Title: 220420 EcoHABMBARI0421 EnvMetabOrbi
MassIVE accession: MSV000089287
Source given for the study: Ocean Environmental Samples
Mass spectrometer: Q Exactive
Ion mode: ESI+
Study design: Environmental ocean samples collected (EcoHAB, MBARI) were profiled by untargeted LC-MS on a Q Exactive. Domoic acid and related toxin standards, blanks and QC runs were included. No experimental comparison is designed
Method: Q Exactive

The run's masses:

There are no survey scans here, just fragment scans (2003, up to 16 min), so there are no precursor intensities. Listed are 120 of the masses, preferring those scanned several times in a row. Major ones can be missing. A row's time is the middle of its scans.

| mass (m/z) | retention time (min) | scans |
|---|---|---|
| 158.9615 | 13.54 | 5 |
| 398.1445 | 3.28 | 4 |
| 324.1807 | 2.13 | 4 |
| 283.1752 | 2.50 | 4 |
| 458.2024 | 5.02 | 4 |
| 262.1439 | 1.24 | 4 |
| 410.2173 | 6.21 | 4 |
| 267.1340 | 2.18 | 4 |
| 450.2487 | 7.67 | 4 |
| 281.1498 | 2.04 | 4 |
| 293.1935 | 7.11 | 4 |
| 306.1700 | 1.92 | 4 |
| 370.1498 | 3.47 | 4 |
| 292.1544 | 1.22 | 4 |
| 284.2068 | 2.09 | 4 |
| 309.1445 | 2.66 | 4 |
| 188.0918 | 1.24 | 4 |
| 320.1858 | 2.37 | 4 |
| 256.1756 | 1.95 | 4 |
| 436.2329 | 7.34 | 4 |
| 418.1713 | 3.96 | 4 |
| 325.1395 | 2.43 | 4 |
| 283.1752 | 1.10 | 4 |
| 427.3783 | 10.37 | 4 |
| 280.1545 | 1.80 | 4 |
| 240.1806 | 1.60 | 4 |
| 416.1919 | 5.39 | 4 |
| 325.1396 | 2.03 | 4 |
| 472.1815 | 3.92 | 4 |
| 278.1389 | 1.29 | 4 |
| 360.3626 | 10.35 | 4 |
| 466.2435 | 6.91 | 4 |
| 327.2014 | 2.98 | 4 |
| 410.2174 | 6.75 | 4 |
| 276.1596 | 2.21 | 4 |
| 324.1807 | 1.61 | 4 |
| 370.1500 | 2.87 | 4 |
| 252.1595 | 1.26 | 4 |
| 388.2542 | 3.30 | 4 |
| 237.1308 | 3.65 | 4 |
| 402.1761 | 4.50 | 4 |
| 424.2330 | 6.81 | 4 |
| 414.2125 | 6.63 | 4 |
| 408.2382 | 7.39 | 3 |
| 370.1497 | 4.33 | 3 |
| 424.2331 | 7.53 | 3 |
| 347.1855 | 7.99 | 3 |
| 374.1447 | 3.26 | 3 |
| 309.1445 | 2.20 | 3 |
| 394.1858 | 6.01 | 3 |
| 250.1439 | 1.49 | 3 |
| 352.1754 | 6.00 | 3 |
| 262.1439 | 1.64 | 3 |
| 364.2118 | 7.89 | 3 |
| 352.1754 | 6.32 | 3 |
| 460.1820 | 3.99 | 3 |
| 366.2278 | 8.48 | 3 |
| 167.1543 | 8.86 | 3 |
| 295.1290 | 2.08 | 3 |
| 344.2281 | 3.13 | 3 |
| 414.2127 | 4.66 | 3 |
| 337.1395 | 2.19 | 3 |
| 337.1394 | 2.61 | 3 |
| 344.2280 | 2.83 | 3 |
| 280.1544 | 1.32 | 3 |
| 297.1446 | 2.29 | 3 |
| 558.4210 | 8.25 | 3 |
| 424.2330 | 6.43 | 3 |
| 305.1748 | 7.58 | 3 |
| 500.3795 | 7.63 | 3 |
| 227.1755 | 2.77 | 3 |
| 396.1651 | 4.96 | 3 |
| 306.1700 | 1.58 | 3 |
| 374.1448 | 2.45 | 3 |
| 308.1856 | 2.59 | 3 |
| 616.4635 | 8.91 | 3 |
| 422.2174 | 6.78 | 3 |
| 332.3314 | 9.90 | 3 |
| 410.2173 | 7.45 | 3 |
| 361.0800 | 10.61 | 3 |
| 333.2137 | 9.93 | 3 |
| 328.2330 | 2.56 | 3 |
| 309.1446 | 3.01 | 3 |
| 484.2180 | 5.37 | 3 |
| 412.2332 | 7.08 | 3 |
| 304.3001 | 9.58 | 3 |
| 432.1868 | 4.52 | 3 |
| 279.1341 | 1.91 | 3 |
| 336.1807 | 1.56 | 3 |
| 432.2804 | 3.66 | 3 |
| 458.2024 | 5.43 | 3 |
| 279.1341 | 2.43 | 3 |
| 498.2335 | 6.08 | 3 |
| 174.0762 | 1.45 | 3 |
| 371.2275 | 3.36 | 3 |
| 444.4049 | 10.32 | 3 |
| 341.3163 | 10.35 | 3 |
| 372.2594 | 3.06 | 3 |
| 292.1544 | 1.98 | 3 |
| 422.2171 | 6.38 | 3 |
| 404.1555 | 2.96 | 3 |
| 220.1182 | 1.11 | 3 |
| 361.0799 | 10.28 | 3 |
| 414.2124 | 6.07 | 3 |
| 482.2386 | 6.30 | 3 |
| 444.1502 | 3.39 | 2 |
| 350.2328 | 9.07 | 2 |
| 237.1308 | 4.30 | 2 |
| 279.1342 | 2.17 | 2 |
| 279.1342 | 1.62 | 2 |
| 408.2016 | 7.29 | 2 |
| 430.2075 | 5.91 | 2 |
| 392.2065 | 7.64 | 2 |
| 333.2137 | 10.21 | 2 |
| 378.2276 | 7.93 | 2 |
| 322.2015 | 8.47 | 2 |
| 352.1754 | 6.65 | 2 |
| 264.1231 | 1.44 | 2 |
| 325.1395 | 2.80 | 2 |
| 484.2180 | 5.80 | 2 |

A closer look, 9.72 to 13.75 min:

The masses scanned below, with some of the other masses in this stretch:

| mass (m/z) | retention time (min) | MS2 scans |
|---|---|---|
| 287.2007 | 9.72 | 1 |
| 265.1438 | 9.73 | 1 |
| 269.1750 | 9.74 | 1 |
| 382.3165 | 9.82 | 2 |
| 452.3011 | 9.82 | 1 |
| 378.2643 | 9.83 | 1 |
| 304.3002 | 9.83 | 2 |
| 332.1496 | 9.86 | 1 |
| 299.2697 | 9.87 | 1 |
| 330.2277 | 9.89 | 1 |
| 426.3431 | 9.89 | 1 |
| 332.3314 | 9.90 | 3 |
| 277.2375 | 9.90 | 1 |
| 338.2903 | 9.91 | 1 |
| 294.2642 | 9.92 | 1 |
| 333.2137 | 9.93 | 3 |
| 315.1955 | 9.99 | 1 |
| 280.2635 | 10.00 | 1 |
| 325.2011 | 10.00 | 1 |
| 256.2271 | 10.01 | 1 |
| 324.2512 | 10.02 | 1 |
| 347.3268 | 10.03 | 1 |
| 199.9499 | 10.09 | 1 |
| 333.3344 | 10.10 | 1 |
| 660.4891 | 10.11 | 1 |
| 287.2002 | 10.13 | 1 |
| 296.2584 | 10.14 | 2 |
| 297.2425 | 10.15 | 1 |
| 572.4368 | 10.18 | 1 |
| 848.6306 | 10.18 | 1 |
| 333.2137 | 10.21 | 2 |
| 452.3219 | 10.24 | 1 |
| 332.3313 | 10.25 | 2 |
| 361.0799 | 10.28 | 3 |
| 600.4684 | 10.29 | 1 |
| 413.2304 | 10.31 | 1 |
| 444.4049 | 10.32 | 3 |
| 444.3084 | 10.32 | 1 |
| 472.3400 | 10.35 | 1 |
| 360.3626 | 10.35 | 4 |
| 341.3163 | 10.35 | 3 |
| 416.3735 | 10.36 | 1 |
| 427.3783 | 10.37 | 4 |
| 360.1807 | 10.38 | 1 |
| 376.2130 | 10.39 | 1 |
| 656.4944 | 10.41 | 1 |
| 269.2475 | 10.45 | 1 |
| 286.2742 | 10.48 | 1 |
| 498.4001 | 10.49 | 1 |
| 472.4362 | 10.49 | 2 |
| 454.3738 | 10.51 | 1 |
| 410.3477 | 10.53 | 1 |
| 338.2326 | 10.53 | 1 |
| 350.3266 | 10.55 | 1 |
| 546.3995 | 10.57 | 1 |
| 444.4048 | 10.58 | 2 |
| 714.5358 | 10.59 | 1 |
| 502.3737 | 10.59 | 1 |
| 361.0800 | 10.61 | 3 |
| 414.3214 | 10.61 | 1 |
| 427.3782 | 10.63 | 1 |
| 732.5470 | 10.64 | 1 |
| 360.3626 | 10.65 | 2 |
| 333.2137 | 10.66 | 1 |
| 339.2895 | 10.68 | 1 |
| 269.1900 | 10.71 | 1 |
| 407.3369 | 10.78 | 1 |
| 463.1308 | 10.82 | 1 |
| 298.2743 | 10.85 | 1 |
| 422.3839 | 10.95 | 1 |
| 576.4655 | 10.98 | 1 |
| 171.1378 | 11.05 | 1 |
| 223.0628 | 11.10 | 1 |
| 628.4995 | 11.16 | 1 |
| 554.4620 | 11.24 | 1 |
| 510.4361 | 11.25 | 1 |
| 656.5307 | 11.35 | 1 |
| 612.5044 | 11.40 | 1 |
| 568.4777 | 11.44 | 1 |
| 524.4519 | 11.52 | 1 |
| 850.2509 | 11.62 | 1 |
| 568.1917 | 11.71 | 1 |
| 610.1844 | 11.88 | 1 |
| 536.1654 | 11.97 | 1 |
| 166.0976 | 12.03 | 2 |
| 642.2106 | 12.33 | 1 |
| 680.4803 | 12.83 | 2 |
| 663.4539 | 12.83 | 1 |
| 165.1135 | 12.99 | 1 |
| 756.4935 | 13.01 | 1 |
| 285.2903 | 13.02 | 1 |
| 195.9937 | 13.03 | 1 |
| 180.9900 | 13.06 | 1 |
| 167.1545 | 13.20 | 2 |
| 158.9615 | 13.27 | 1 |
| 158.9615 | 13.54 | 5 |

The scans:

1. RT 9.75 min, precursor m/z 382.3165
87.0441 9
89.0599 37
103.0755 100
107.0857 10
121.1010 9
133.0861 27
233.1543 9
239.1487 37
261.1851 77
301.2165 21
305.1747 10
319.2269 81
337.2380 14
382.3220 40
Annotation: Likely formula C19H40O6 ([M+NH4]+, ion C19H44NO6+). This scan alone may not settle the call. Estimated probability 0.92.

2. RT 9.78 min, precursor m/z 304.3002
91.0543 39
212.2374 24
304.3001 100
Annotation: Benzododecinium, CCCCCCCCCCCC[N+](C)(C)Cc1ccccc1 or a close isomer (C21H38N, [M]+). Estimated probability 0.97.

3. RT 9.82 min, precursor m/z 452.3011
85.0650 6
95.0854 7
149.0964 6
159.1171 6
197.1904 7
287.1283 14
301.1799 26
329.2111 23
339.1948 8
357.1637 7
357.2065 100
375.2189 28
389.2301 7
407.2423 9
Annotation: Assigned product ions: 407.2423 C23H35O6+, 357.2065 C22H29O4+, 95.0854 C7H11+. Best ion formula, uncertain: C25H42NO6+. Estimated probability 0.85.

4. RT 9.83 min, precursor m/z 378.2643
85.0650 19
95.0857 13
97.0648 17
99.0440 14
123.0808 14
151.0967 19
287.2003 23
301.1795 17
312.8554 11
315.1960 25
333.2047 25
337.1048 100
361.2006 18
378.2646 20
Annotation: Neutral losses: C3H9NO2 to 287.2003. Best ion formula, uncertain: C22H36NO4+. Estimated probability 0.55.

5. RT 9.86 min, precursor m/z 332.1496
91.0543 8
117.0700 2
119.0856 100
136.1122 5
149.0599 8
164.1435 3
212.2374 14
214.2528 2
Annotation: Peaks explained: 149.0599 C9H9O2+, 119.0856 C9H11+, 91.0543 C7H7+. Tentatively Diethylene glycol dibenzoate, O=C(OCCOCCOC(=O)c1ccccc1)c1ccccc1 (C18H18O5, [M+NH4]+). Estimated probability 0.53.
Possible structures for C18H18O5 [M+NH4]+ (probability):
  Diethylene glycol dibenzoate, O=C(OCCOCCOC(=O)c1ccccc1)c1ccccc1, p=53%
  other, p=47%

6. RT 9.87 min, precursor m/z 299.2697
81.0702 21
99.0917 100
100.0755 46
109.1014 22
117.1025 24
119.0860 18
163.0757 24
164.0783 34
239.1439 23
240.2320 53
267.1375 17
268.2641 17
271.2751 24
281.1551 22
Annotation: Neutral losses: CO to 271.2751. Likely formula C17H34N2O2 ([M+H]+, ion C17H35N2O2+). This scan alone may not settle the call. Estimated probability 0.72.

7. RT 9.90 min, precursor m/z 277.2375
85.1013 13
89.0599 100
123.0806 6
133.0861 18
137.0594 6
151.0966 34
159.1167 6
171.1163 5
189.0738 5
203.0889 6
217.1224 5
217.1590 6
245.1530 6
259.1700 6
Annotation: Tentatively 2-[2-(2-nonoxyethoxy)ethoxy]ethanol, CCCCCCCCCOCCOCCOCCO (C15H32O4, [M+H]+). Estimated probability 0.69.
Possible structures for C15H32O4 [M+H]+ (probability):
  2-[2-(2-nonoxyethoxy)ethoxy]ethanol, CCCCCCCCCOCCOCCOCCO, p=69%
  2-[2-[2-(2-methyloctoxy)ethoxy]ethoxy]ethanol, CCCCCCC(C)COCCOCCOCCO, p=3%
  other, p=28%

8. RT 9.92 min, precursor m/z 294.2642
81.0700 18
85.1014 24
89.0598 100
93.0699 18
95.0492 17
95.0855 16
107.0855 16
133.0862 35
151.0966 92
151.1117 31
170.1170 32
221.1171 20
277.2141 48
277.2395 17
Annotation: Elutes with scan 7, and the two masses fit one molecule, C15H32O4, as [M+H]+ there and [M+NH4]+ here. That would make the ion C15H36NO4+.

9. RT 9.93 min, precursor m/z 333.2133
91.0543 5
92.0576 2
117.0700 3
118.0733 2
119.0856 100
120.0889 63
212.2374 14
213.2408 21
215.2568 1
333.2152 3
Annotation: Low-mass fragments fit 119.0856 C9H11+, 91.0543 C7H7+.

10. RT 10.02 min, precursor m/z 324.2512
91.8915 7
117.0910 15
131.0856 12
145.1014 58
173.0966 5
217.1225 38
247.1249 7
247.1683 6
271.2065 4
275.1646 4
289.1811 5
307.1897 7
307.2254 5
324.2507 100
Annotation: Low-mass fragments fit 117.0910 C6H13O2+.

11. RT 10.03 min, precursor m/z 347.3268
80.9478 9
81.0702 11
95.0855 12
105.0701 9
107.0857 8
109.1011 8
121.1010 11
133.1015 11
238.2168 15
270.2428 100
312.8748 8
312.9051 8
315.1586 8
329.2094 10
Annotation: Low-mass fragments fit 133.1015 C10H13+, 121.1010 C9H13+, 105.0701 C8H9+, 95.0855 C7H11+, 81.0702 C6H9+. Ranked ion formulas (unconfirmed): C19H43N2O3+, score 0.35.

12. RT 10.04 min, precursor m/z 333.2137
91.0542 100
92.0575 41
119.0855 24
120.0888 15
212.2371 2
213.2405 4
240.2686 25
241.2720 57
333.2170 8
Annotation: Low-mass fragments fit 119.0855 C9H11+, 91.0542 C7H7+.

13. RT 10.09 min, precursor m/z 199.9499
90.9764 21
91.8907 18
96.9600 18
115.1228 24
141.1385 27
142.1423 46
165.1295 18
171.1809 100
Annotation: Unassigned.

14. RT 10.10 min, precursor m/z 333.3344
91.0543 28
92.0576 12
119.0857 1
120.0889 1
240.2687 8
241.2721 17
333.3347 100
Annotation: [M]+ of C23H42N; a weak lead is dodecyl-[(4-ethylphenyl)methyl]-dimethylazanium, CCCCCCCCCCCC[N+](C)(C)Cc1ccc(CC)cc1 or something close to it. Estimated probability 0.67. Class: Benzene and substituted derivatives. The selected precursor is its M+1 isotope peak.

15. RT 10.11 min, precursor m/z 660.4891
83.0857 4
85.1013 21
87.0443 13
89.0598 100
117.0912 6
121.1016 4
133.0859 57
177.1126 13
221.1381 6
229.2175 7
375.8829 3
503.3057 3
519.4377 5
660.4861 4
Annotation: [M+NH4]+ of C32H66O12; a weak lead is CCCCCCCCCCOCCOCCOCCOCCOCCOCCOCCOCCOCCOCCOCCO or something close to it. Estimated probability 0.59. Class: Organooxygen compounds.

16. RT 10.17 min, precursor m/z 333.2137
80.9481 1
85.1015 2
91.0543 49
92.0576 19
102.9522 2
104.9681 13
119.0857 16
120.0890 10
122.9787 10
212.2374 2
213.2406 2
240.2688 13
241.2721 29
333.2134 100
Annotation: Low-mass fragments fit 119.0857 C9H11+, 91.0543 C7H7+.

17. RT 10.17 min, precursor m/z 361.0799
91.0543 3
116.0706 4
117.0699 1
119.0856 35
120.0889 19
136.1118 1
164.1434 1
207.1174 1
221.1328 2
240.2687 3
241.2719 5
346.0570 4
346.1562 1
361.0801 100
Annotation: Low-mass fragments fit 119.0856 C9H11+, 116.0706 C5H10NO2+, 91.0543 C7H7+.

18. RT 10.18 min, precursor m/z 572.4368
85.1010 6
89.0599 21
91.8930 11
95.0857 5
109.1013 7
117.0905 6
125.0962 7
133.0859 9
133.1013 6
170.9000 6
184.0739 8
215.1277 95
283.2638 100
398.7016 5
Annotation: Likely formula C28H58O10 ([M+NH4]+, ion C28H62NO10+). This scan alone may not settle the call. Estimated probability 0.91.
Possible structures for C28H58O10 [M+NH4]+ (probability):
  CCCCCCCCCCOCCOCCOCCOCCOCCOCCOCCOCCOCCO, p=42%
  CC(C)CCCCCCCOCCOCCOCCOCCOCCOCCOCCOCCOCCO, p=4%
  other, p=54%

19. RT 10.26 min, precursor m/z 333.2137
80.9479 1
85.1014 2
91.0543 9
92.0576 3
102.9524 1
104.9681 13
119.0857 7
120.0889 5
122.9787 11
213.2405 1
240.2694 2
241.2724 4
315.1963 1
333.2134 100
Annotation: Low-mass fragments fit 119.0857 C9H11+, 91.0543 C7H7+, 85.1014 C6H13+.

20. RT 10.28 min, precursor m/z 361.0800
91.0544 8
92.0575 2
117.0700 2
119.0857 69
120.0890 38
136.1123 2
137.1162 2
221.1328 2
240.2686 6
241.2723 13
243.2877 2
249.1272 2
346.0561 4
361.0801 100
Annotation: Low-mass fragments fit 119.0857 C9H11+, 91.0544 C7H7+. Ranked ion formulas (unconfirmed): C13H18N2O8P+, score 0.14; C14H18ClN2O7+, score 0.09.

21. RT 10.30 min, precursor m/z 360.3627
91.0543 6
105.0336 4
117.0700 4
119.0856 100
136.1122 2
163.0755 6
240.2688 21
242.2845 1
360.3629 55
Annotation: [M]+ of C25H46N; a weak lead is (4-ethylphenyl)methyl-dimethyl-tetradecylazanium, CCCCCCCCCCCCCC[N+](C)(C)Cc1ccc(CC)cc1 or something close to it. Estimated probability 0.62.

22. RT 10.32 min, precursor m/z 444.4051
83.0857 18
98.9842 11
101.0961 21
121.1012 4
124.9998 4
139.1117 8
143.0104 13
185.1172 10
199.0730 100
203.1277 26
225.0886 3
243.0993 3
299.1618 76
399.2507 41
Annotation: Composition C26H54NO4+; not identified further. This scan alone may not settle the call. Much of the strong signal is not assigned to this ion.

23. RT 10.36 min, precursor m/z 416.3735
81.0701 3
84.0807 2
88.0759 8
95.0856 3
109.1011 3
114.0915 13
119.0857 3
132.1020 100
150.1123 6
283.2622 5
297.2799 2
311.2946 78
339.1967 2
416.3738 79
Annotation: [M+H]+ of C24H49NO4; a weak lead is CCCCCCCCCCCCCCCCCC(=O)OCCN(CCO)CCO or something close to it. Estimated probability 0.64. Class: Fatty Acyls.

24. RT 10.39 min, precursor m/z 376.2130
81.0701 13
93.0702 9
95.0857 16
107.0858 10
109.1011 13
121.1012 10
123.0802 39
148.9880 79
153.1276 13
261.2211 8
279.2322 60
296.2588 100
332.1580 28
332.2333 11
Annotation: Low-mass fragments fit 153.1276 C10H17O+, 123.0802 C8H11O+, 109.1011 C8H13+, 95.0857 C7H11+, 81.0701 C6H9+.

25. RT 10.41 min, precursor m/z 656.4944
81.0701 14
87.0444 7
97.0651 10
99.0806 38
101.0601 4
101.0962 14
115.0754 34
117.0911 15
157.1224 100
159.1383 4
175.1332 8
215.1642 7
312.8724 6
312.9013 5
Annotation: Likely formula C33H66O11 ([M+NH4]+, ion C33H70NO11+). Estimated probability 0.86.
Possible structures for C33H66O11 [M+NH4]+ (probability):
  C=CCOCC(C)OCC(C)OCC(C)OCC(C)OCC(C)OCC(C)OCC(C)OCC(C)OCC(C)OCC(C)O (in silico), p=15%
  C=CCOC(C)COC(C)COC(C)COC(C)COC(C)COC(C)COC(C)COC(C)COC(C)COC(C)CO (in silico), p=5%
  other, p=80%

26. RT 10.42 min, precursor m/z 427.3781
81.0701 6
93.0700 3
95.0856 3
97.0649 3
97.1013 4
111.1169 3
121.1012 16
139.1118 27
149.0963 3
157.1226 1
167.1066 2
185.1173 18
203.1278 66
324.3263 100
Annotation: Fragment formulas: 203.1278 C10H19O4+, 185.1173 C10H17O3+, 139.1118 C9H15O+, 121.1012 C9H13+. Best ion formula, uncertain: C26H51O4+. Estimated probability 0.61.

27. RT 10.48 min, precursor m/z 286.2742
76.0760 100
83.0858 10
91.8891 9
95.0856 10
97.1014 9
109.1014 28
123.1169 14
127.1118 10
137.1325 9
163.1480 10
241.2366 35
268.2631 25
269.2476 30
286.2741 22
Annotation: Neutral losses: NH3 to 269.2476, H2O to 268.2631. [M+H]+ of C17H35NO2; a weak lead is N-(2-hydroxypropyl)tetradecanamide, CCCCCCCCCCCCCC(=O)NCC(C)O or something close to it. Estimated probability 0.57. Class: Fatty Acyls.

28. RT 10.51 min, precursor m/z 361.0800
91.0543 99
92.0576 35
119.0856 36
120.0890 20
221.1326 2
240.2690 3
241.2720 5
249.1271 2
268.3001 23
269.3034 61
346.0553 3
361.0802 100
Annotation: Low-mass fragments fit 119.0856 C9H11+, 91.0543 C7H7+.

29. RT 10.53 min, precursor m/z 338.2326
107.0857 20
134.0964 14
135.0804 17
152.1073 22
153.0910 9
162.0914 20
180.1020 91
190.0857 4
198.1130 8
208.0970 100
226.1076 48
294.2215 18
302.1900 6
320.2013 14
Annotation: Likely formula C19H31NO4 ([M+H]+, ion C19H32NO4+). Estimated probability 0.90.

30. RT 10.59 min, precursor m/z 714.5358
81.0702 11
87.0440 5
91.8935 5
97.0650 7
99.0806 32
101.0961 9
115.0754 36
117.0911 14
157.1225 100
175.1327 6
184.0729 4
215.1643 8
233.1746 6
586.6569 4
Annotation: Peaks explained: 157.1225 C9H17O2+, 115.0754 C6H11O2+, 99.0806 C6H11O+. Best ion formula, uncertain: C36H76NO12+. Estimated probability 0.69.
Possible structures for C36H72O12 [M+NH4]+ (probability):
  C=CCOCC(C)OCC(C)OCC(C)OCC(C)OCC(C)OCC(C)OCC(C)OCC(C)OCC(C)OCC(C)OCC(C)O (in silico), p=17%
  other, p=83%

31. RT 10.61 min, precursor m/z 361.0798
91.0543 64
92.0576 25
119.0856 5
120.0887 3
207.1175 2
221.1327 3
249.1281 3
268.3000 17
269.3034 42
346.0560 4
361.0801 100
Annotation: Low-mass fragments fit 119.0856 C9H11+, 91.0543 C7H7+.

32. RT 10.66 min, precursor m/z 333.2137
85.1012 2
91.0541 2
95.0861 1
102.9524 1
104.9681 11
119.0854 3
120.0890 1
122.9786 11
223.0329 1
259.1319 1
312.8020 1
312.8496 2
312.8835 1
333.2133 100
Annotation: Low-mass fragments fit 119.0854 C9H11+, 95.0861 C7H11+, 91.0541 C7H7+, 85.1012 C6H13+.

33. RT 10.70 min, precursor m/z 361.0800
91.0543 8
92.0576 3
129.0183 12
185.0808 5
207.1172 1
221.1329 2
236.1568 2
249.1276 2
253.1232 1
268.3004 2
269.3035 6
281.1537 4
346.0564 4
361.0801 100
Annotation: Low-mass fragments fit 129.0183 C5H5O4+, 91.0543 C7H7+.

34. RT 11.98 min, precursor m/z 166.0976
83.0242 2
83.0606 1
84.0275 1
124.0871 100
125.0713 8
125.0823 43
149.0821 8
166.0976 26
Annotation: Neutral losses: C2H2O to 124.0871. Likely formula C8H11N3O ([M+H]+, ion C8H12N3O+). Estimated probability 0.88.
Possible structures for C8H11N3O [M+H]+ (probability):
  N-(2,5-dimethylpyrimidin-4-yl)acetamide, CC(=O)Nc1nc(C)ncc1C (in silico), p=9%
  CC(=O)Nc1cnc(C)nc1C (in silico), p=4%
  CC(=O)Nc1nc(C)cnc1C (in silico), p=4%
  other, p=83%

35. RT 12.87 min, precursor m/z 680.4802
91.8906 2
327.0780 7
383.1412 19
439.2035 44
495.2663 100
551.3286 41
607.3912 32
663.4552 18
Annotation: Neutral losses: NH3 to 663.4552. Fragments: 607.3912 C38H56O4P+, 551.3286 C34H48O4P+, 495.2663 C30H40O4P+, 439.2035 C26H32O4P+. [M+NH4]+ of C42H63O4P, probably Tris(2,4-di-tert-butylphenyl)phosphate, CC(C)(C)c1ccc(OP(=O)(Oc2ccc(C(C)(C)C)cc2C(C)(C)C)Oc2ccc(C(C)(C)C)cc2C(C)(C)C)c(C(C)(C)C)c1. Estimated probability 0.84.
Possible structures for C42H63O4P [M+NH4]+ (probability):
  Tris(2,4-di-tert-butylphenyl)phosphate, CC(C)(C)c1ccc(OP(=O)(Oc2ccc(C(C)(C)C)cc2C(C)(C)C)Oc2ccc(C(C)(C)C)cc2C(C)(C)C)c(C(C)(C)C)c1, p=84%
  other, p=16%

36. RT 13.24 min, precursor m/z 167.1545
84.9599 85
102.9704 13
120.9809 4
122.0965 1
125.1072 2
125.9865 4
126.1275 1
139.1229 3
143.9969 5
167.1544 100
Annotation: Best ion formula, uncertain: C10H19N2+. The call may need more than this one scan.

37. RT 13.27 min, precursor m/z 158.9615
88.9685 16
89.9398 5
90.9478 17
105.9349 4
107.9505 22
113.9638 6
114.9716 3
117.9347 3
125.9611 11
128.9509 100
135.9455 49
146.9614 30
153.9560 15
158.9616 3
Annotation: Reads as salt cluster ion. Estimated probability 0.80.

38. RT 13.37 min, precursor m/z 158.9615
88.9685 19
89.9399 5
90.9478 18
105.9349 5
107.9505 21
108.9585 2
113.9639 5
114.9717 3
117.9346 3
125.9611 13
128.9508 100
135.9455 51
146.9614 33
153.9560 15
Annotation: Reads as salt cluster ion. Estimated probability 0.80.

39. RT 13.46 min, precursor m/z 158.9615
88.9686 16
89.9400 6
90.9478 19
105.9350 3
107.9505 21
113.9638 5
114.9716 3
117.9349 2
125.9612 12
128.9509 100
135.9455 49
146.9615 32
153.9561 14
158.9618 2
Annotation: Reads as salt cluster ion. Estimated probability 0.80.

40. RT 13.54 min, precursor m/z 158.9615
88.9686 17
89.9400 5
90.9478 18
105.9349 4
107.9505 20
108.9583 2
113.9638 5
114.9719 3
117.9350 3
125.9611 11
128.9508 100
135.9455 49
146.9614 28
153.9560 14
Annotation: Reads as salt cluster ion. Estimated probability 0.80.

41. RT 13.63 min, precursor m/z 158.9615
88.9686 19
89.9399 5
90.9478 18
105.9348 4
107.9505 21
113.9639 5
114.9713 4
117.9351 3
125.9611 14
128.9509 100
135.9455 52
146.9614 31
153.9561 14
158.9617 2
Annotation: Reads as salt cluster ion. Estimated probability 0.80.

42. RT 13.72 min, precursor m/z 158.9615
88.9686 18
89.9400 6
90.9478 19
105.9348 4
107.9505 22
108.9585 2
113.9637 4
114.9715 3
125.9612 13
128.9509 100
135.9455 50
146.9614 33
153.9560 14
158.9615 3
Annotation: Reads as salt cluster ion. Estimated probability 0.80.

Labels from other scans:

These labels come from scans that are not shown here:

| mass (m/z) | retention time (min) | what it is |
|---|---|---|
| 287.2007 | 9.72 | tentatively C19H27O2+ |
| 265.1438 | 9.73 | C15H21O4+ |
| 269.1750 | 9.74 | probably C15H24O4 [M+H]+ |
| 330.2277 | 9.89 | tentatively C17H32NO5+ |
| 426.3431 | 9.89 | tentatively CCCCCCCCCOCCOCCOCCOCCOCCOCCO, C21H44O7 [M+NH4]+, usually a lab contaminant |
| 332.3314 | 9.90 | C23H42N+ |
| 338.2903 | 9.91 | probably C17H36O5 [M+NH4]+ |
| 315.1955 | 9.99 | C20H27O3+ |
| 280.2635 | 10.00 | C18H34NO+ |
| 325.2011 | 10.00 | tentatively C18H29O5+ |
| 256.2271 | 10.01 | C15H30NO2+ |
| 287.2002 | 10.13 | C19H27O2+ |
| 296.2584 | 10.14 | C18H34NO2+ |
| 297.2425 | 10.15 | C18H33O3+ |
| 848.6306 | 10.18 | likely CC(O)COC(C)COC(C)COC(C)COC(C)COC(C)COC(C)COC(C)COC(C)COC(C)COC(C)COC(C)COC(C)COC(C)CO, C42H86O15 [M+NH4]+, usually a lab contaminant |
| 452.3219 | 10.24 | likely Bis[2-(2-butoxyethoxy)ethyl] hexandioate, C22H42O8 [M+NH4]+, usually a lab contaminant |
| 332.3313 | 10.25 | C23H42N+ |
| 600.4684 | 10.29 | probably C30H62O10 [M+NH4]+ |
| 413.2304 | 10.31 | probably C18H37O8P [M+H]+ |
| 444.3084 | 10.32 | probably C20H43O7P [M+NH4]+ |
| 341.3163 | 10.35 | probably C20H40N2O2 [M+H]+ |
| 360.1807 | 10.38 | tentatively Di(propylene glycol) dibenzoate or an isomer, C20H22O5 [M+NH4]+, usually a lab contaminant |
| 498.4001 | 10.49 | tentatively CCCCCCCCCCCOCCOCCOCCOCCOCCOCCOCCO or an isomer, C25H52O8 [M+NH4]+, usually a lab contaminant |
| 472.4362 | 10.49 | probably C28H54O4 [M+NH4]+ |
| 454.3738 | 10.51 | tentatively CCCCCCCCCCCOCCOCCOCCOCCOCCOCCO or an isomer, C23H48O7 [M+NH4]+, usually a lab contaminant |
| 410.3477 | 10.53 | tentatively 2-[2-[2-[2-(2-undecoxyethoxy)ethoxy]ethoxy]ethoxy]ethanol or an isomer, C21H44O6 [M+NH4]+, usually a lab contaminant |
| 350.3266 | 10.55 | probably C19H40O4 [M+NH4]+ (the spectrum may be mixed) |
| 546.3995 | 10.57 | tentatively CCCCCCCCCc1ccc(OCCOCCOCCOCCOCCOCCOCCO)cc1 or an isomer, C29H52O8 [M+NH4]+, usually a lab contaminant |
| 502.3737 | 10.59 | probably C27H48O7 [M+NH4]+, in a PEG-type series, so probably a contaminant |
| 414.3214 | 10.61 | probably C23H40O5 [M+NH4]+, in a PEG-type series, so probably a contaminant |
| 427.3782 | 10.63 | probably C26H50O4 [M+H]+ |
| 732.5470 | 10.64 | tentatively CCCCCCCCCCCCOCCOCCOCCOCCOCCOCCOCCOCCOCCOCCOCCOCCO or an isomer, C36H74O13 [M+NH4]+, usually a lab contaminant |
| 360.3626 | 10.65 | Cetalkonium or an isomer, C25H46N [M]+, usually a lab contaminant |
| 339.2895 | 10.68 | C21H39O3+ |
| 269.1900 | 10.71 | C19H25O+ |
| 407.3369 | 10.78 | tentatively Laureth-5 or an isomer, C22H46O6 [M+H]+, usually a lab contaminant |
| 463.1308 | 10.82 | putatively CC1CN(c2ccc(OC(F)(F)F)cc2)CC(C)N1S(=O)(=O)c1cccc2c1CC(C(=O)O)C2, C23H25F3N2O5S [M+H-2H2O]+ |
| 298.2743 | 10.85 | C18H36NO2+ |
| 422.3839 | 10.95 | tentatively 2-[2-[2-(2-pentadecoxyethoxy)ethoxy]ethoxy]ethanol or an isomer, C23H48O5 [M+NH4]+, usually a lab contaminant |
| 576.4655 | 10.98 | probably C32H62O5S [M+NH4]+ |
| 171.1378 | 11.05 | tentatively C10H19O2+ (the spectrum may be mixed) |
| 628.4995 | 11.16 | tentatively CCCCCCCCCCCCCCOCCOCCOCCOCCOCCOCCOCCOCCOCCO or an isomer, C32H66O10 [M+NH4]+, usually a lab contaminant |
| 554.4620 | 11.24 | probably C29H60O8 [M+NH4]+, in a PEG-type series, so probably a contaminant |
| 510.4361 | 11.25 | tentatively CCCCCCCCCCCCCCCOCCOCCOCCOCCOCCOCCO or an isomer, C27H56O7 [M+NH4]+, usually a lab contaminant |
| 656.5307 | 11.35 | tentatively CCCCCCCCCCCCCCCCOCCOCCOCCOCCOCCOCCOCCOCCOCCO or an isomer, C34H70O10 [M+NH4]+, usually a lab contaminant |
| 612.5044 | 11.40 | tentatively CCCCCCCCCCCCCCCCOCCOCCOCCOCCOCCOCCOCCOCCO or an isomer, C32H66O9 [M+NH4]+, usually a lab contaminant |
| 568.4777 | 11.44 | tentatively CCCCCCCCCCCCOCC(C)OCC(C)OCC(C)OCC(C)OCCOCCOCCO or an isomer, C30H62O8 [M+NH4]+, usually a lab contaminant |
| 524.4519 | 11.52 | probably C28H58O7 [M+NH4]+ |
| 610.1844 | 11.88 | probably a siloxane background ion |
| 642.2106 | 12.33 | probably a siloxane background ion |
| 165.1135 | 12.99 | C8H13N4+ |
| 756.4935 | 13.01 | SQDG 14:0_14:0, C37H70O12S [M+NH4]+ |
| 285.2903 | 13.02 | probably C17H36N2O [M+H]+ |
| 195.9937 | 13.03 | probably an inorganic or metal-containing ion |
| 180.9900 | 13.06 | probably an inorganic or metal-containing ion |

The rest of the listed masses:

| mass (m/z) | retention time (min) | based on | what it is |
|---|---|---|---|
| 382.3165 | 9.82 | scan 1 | probably C19H40O6 [M+NH4]+ |
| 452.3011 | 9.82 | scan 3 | tentatively C25H42NO6+ |
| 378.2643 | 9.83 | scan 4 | tentatively C22H36NO4+ |
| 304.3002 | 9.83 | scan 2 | Benzododecinium or an isomer, C21H38N [M]+, usually a lab contaminant |
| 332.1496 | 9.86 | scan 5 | tentatively Diethylene glycol dibenzoate, C18H18O5 [M+NH4]+, usually a lab contaminant |
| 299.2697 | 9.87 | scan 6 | probably C17H34N2O2 [M+H]+ |
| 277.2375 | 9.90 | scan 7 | tentatively 2-[2-(2-nonoxyethoxy)ethoxy]ethanol, C15H32O4 [M+H]+, usually a lab contaminant |
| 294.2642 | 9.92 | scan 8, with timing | probably [M+NH4]+ of the molecule that gives 277.2375 (tentatively 2-[2-(2-nonoxyethoxy)ethoxy]ethanol), usually a lab contaminant |
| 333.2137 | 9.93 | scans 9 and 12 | unknown |
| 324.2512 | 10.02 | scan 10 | unknown |
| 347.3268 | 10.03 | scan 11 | unknown |
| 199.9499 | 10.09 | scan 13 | unknown |
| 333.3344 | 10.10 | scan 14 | perhaps an isotope peak of C23H42N+ |
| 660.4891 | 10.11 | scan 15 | tentatively CCCCCCCCCCOCCOCCOCCOCCOCCOCCOCCOCCOCCOCCOCCO or an isomer, C32H66O12 [M+NH4]+, usually a lab contaminant |
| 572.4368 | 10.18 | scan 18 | probably C28H58O10 [M+NH4]+ |
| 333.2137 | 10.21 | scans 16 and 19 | unknown |
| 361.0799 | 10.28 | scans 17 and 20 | unknown |
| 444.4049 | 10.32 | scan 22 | probably C26H54NO4+ (the spectrum may be mixed) |
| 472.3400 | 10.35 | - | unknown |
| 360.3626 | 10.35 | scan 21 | tentatively (4-ethylphenyl)methyl-dimethyl-tetradecylazanium or an isomer, C25H46N [M]+, usually a lab contaminant |
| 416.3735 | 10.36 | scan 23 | tentatively CCCCCCCCCCCCCCCCCC(=O)OCCN(CCO)CCO or an isomer, C24H49NO4 [M+H]+, usually a lab contaminant |
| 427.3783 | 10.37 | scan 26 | tentatively C26H51O4+ |
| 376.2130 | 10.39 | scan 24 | unknown |
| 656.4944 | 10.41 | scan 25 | probably C33H66O11 [M+NH4]+ |
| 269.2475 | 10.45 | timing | probably [M+H-NH3]+ of the molecule that gives 286.2742 (tentatively N-(2-hydroxypropyl)tetradecanamide or an isomer), usually a lab contaminant |
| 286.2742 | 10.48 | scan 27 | tentatively N-(2-hydroxypropyl)tetradecanamide or an isomer, C17H35NO2 [M+H]+, usually a lab contaminant |
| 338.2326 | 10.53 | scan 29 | probably C19H31NO4 [M+H]+ |
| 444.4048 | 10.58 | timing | probably [M+NH4]+ of the molecule that gives 427.3782 (C26H50O4) |
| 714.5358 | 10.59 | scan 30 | tentatively C36H76NO12+ |
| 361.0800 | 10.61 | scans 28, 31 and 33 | unknown |
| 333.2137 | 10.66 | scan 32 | unknown |
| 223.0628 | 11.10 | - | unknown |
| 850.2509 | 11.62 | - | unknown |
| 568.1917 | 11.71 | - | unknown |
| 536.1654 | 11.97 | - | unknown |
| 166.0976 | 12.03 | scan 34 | probably C8H11N3O [M+H]+ |
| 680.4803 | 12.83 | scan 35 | likely Tris(2,4-di-tert-butylphenyl)phosphate, C42H63O4P [M+NH4]+, usually a lab contaminant |
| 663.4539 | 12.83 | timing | probably [M+H]+ of the molecule that gives 680.4803 (likely Tris(2,4-di-tert-butylphenyl)phosphate), usually a lab contaminant |
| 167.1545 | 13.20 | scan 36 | tentatively C10H19N2+ |
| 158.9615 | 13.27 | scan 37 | probably a salt cluster ion |
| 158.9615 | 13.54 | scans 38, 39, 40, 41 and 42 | probably a salt cluster ion |

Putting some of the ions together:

- At 9.90 min, 2 masses probably come from one molecule, tentatively 2-[2-(2-nonoxyethoxy)ethoxy]ethanol (C15H32O4), usually a lab contaminant: 277.2375 [M+H]+ and 294.2642 [M+NH4]+.
- At 10.48 min, 2 masses probably come from one molecule, tentatively N-(2-hydroxypropyl)tetradecanamide or an isomer (C17H35NO2), usually a lab contaminant: 286.2742 [M+H]+ and 269.2475 [M+H-NH3]+.
- At 10.63 min, 2 masses probably come from one molecule, C26H50O4: 427.3782 [M+H]+ and 444.4048 [M+NH4]+.
- At 12.83 min, 2 masses probably come from one molecule, likely Tris(2,4-di-tert-butylphenyl)phosphate (C42H63O4P), usually a lab contaminant: 680.4803 [M+NH4]+ and 663.4539 [M+H]+.